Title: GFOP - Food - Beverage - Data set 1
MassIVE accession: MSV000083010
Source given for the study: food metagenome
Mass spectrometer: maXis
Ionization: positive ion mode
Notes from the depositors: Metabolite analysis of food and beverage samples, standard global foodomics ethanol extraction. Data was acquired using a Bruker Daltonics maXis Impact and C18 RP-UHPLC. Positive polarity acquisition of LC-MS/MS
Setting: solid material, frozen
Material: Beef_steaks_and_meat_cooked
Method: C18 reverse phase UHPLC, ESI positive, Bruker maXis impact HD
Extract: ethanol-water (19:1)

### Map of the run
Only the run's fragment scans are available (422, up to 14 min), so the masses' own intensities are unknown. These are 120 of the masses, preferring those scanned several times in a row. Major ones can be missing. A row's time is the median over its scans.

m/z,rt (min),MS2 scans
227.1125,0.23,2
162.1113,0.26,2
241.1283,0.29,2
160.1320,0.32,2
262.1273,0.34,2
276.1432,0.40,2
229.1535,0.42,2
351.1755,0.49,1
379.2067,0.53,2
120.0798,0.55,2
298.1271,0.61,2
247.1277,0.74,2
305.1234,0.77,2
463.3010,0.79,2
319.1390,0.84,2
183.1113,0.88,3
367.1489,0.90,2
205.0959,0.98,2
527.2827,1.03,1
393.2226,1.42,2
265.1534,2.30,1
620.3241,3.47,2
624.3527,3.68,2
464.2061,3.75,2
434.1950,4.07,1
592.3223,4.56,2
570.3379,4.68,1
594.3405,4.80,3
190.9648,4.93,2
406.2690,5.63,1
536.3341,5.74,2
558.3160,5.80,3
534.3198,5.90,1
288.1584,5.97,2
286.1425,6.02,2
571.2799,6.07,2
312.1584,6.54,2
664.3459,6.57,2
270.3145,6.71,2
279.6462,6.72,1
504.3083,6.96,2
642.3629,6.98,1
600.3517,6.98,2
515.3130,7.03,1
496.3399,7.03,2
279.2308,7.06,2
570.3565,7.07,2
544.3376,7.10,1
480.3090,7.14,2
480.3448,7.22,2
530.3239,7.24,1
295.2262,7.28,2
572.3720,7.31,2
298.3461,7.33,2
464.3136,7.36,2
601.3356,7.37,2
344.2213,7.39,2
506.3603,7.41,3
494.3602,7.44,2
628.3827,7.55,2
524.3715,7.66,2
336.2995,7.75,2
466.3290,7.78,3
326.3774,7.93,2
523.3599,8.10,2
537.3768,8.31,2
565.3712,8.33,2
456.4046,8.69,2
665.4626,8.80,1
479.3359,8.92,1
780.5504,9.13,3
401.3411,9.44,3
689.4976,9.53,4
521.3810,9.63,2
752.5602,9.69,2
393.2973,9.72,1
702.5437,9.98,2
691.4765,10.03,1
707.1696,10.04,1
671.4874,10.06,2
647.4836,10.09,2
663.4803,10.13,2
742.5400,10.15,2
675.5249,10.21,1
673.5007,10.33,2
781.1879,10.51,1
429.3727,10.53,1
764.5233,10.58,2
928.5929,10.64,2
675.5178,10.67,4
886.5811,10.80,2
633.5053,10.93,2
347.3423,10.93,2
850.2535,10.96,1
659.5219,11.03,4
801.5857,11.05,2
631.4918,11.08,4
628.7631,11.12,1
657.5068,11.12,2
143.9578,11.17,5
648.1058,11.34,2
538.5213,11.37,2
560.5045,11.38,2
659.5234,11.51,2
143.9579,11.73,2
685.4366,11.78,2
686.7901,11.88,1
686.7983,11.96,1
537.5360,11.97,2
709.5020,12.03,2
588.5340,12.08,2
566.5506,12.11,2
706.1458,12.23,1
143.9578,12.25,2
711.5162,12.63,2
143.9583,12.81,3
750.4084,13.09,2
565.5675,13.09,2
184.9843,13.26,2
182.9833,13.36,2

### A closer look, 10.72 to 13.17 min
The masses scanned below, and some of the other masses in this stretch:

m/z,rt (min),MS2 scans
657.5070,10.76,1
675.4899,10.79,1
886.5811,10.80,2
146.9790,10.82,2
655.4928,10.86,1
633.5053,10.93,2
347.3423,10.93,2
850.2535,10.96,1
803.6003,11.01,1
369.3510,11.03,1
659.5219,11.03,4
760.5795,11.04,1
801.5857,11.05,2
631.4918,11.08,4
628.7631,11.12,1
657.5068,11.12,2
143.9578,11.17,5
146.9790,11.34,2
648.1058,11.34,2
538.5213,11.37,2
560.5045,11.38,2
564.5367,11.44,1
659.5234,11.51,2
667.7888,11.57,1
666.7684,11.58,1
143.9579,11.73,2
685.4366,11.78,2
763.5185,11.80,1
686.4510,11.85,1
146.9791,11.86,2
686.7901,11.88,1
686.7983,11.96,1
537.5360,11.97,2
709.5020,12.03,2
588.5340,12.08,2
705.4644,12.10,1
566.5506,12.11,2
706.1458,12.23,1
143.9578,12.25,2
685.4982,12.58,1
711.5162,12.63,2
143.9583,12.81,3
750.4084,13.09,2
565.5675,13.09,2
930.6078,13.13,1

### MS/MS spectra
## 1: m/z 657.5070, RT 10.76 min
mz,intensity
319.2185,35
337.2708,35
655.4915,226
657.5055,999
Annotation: Ion formula C39H70NaO6+; adduct and structure open.

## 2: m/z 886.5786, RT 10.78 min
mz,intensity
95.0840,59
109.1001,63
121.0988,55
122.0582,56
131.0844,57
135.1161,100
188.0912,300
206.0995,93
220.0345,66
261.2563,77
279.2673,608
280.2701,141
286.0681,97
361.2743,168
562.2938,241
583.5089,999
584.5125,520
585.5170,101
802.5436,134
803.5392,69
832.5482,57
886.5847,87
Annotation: Tentatively CCCCCC=CCC=CCC=CCC=CCCCC(=O)OC(COC=CCCCCCCCCCCCCCC)COP(=O)(O)OCCNCC1(O)OCC(O)C(O)C1O or a related isomer (C47H84NO12P, [M+H]+). Estimated probability 0.67.
Peaks:
  m/z 95.0840 C7H11+
  m/z 109.1001 C8H13+
  m/z 121.0988 C9H13+
  m/z 122.0582 C7H8NO+
  m/z 131.0844 C10H11+
  m/z 135.1161 C10H15+
  m/z 188.0912 C8H14NO4+
  m/z 206.0995 C8H16NO5+
  m/z 220.0345 C7H11NO5P+
  m/z 261.2563 C19H33+
  m/z 279.2673 C19H35O+
  m/z 562.2938 C23H49NO12P+
  m/z 583.5089 C39H67O3+
  m/z 584.5125 C35H71NO3P+
  m/z 803.5392 C43H80O11P+ loss of C4H5NO
  m/z 886.5847 C47H85NO12P+ (precursor)

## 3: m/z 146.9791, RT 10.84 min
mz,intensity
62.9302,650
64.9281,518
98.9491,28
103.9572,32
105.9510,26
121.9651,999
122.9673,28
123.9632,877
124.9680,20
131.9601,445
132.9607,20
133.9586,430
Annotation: Likely inorganic or metal-containing ion. Estimated probability 0.80.

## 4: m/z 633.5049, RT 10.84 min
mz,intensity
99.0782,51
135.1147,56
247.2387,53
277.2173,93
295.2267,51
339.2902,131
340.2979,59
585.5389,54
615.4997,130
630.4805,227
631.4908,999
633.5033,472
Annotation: Ion formula probably C39H69O6+. This scan alone may not settle the call.

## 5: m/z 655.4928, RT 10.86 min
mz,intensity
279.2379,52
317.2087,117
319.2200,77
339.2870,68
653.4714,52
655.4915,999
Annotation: Ion formula probably C39H68NaO6+. This scan alone may not settle the call. Estimated probability 0.70.
Peaks:
  m/z 319.2200 C18H32NaO3+
  m/z 655.4915 C39H68NaO6+ (precursor)

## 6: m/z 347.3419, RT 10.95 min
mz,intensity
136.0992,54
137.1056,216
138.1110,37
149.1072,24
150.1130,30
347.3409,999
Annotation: Ion formula probably C23H43N2+. Estimated probability 0.76.
Peaks:
  m/z 137.1056 C8H13N2+
  m/z 149.1072 C9H13N2+
  m/z 347.3409 C23H43N2+ (precursor)

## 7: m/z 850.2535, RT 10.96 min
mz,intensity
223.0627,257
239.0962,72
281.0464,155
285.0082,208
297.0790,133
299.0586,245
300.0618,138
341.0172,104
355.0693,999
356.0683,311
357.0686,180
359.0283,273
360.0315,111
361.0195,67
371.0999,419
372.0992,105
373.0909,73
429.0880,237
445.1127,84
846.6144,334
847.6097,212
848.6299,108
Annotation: Likely siloxane background ion. Estimated probability 0.95.

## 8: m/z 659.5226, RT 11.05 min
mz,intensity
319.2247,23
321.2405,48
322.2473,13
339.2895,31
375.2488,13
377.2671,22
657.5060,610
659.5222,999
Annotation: Ion formula C39H72NaO6+; adduct and structure open.

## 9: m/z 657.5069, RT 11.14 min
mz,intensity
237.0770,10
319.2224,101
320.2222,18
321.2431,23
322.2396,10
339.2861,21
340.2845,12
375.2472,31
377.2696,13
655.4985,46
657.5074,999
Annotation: Ion formula probably C39H70NaO6+.
Peaks:
  m/z 321.2431 C20H33O3+
  m/z 377.2696 C23H37O4+
  m/z 657.5074 C39H70NaO6+ (precursor)

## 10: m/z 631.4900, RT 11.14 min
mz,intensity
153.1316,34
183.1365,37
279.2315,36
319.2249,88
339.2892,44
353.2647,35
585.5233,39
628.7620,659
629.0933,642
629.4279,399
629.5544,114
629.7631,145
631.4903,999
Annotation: Ion formula probably C37H68NaO6+. Some main peaks are unassigned, so the spectrum may be mixed.

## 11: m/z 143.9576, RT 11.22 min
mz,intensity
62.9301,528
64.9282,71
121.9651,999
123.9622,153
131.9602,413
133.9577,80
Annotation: Likely inorganic or metal-containing ion. Estimated probability 0.80.

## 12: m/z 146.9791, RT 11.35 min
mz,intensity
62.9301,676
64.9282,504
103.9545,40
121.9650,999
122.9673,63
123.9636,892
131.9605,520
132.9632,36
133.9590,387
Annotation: Likely inorganic or metal-containing ion. Estimated probability 0.80.

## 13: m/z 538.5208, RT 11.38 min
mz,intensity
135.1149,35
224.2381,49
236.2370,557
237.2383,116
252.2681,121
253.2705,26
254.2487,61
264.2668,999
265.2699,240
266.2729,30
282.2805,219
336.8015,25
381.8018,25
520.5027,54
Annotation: Level 3: Cer 34:1;O2 | C34H67NO3 | [M+H]+.
Peaks:
  m/z 224.2381 C15H30N+
  m/z 236.2370 C16H30N+
  m/z 252.2681 C17H34N+
  m/z 254.2487 C16H32NO+
  m/z 264.2668 C18H34N+
  m/z 520.5027 C34H66NO2+ loss of H2O

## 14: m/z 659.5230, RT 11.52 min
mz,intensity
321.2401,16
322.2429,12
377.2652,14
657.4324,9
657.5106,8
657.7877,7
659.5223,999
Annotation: Likely formula C39H72O6 ([M+Na]+, ion C39H72NaO6+). Estimated probability 0.91. Likely class: Glycerolipids.
Structure candidates for C39H72O6 [M+Na]+, most likely first:
  CCCCCCC(O)CC=CCCCCCCCC(=O)OCCCOC(=O)CCCCCCCC=CCC(O)CCCCCC: 0.11
  CCCCCCC(O)CC=CCCCCCCCC(=O)OCC(C)OC(=O)CCCCCCCC=CCC(O)CCCCCC: 0.06
  something else: 0.83

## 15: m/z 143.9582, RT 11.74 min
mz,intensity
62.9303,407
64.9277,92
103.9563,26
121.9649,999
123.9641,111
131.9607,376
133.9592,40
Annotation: Likely inorganic or metal-containing ion. Estimated probability 0.80.

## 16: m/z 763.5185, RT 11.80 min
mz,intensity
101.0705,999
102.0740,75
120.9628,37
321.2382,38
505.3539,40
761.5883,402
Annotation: Ion formula probably C42H77NaO8P+. This ion alone may not settle the call. Some main peaks are unassigned, so the spectrum may be mixed.

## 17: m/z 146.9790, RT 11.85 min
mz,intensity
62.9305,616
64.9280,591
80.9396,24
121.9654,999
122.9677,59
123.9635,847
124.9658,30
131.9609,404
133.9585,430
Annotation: Likely inorganic or metal-containing ion. Estimated probability 0.80.

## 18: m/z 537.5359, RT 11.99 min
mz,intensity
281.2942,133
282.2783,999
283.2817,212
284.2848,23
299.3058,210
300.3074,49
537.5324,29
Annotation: Tentatively N-[2-(hexadecanoylamino)ethyl]hexadecanamide, CCCCCCCCCCCCCCCC(=O)NCCNC(=O)CCCCCCCCCCCCCCC or a related isomer (C34H68N2O2, [M+H]+). Estimated probability 0.68. Likely class: Fatty Acyls.
Peaks:
  m/z 281.2942 C18H37N2+
  m/z 282.2783 C18H36NO+
  m/z 299.3058 C18H39N2O+
  m/z 537.5324 C34H69N2O2+ (precursor)

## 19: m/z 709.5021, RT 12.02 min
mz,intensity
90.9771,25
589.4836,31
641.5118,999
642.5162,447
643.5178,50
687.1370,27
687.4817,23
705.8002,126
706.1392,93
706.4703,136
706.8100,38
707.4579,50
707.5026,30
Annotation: Ranked ion formulas (unconfirmed): C42H70NaO7+ 0.14. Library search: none.

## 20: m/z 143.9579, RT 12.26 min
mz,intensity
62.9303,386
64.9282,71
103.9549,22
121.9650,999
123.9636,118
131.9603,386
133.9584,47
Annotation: Likely inorganic or metal-containing ion. Estimated probability 0.80.

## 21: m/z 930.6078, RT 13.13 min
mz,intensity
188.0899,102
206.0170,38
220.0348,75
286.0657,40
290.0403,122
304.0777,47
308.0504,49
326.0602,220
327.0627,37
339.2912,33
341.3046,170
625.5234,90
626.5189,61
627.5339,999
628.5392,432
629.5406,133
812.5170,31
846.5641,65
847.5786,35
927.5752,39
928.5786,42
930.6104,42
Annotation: Tentatively CCCCCC=CCC=CCC=CCC=CCCCC(=O)OC(COC(=O)CCCCCCCCCCCCCCCCC)COP(=O)(O)OCCNCC1(O)OCC(O)C(O)C1O or a related isomer (C49H88NO13P, [M+H]+). Estimated probability 0.52.
Peaks:
  m/z 188.0899 C8H14NO4+
  m/z 220.0348 C7H11NO5P+
  m/z 341.3046 C21H41O3+
  m/z 626.5189 C37H73NO4P+
  m/z 627.5339 C41H71O4+
  m/z 930.6104 C49H89NO13P+ (precursor)

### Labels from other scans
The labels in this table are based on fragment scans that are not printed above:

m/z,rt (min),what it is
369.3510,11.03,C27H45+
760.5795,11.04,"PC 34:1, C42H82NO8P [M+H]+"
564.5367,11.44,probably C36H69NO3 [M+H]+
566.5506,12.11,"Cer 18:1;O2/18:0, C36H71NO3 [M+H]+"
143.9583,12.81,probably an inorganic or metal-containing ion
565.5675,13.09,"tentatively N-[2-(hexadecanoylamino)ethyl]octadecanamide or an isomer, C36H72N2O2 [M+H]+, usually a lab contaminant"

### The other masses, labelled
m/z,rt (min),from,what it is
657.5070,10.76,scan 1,probably C39H70NaO6+
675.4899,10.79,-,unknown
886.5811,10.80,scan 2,"tentatively CCCCCC=CCC=CCC=CCC=CCCCC(=O)OC(COC=CCCCCCCCCCCCCCC)COP(=O)(O)OCCNCC1(O)OCC(O)C(O)C1O or an isomer, C47H84NO12P [M+H]+"
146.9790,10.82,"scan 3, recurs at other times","probably an inorganic or metal-containing ion (perhaps background, or a peak's tail)"
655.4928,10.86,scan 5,tentatively C39H68NaO6+
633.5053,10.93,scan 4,tentatively C39H69O6+
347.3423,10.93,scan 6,tentatively C23H43N2+
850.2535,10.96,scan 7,probably a siloxane background ion
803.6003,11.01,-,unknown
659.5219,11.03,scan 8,probably C39H72NaO6+
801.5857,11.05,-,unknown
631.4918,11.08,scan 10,tentatively C37H68NaO6+ (the spectrum may be mixed)
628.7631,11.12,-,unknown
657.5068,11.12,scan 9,tentatively C39H70NaO6+
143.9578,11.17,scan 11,probably an inorganic or metal-containing ion
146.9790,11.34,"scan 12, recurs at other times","probably an inorganic or metal-containing ion (perhaps background, or a peak's tail)"
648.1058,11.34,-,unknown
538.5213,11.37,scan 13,"Cer 34:1;O2, C34H67NO3 [M+H]+"
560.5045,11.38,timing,probably [M+Na]+ of the molecule that gives 538.5213 (Cer 34:1;O2)
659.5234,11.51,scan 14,probably C39H72O6 [M+Na]+
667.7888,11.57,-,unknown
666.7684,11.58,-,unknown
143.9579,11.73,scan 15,probably an inorganic or metal-containing ion
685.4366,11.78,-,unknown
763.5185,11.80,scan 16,tentatively C42H77NaO8P+ (the spectrum may be mixed)
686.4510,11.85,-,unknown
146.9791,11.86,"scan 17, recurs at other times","probably an inorganic or metal-containing ion (perhaps background, or a peak's tail)"
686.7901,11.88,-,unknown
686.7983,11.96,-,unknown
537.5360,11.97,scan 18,"tentatively N-[2-(hexadecanoylamino)ethyl]hexadecanamide or an isomer, C34H68N2O2 [M+H]+, usually a lab contaminant"
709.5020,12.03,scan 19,unknown
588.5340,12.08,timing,probably [M+Na]+ of the molecule that gives 566.5506 (Cer 18:1;O2/18:0)
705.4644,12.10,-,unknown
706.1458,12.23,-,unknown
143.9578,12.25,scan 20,probably an inorganic or metal-containing ion
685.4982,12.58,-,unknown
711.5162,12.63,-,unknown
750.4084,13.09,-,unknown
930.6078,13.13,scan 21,"tentatively CCCCCC=CCC=CCC=CCC=CCCCC(=O)OC(COC(=O)CCCCCCCCCCCCCCCCC)COP(=O)(O)OCCNCC1(O)OCC(O)C(O)C1O or an isomer, C49H88NO13P [M+H]+"

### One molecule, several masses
- At 11.37 min, 2 masses probably come from one molecule, Cer 34:1;O2 (C34H67NO3): 538.5213 [M+H]+ and 560.5045 [M+Na]+.
- At 12.11 min, 2 masses probably come from one molecule, Cer 18:1;O2/18:0 (C36H71NO3): 566.5506 [M+H]+ and 588.5340 [M+Na]+.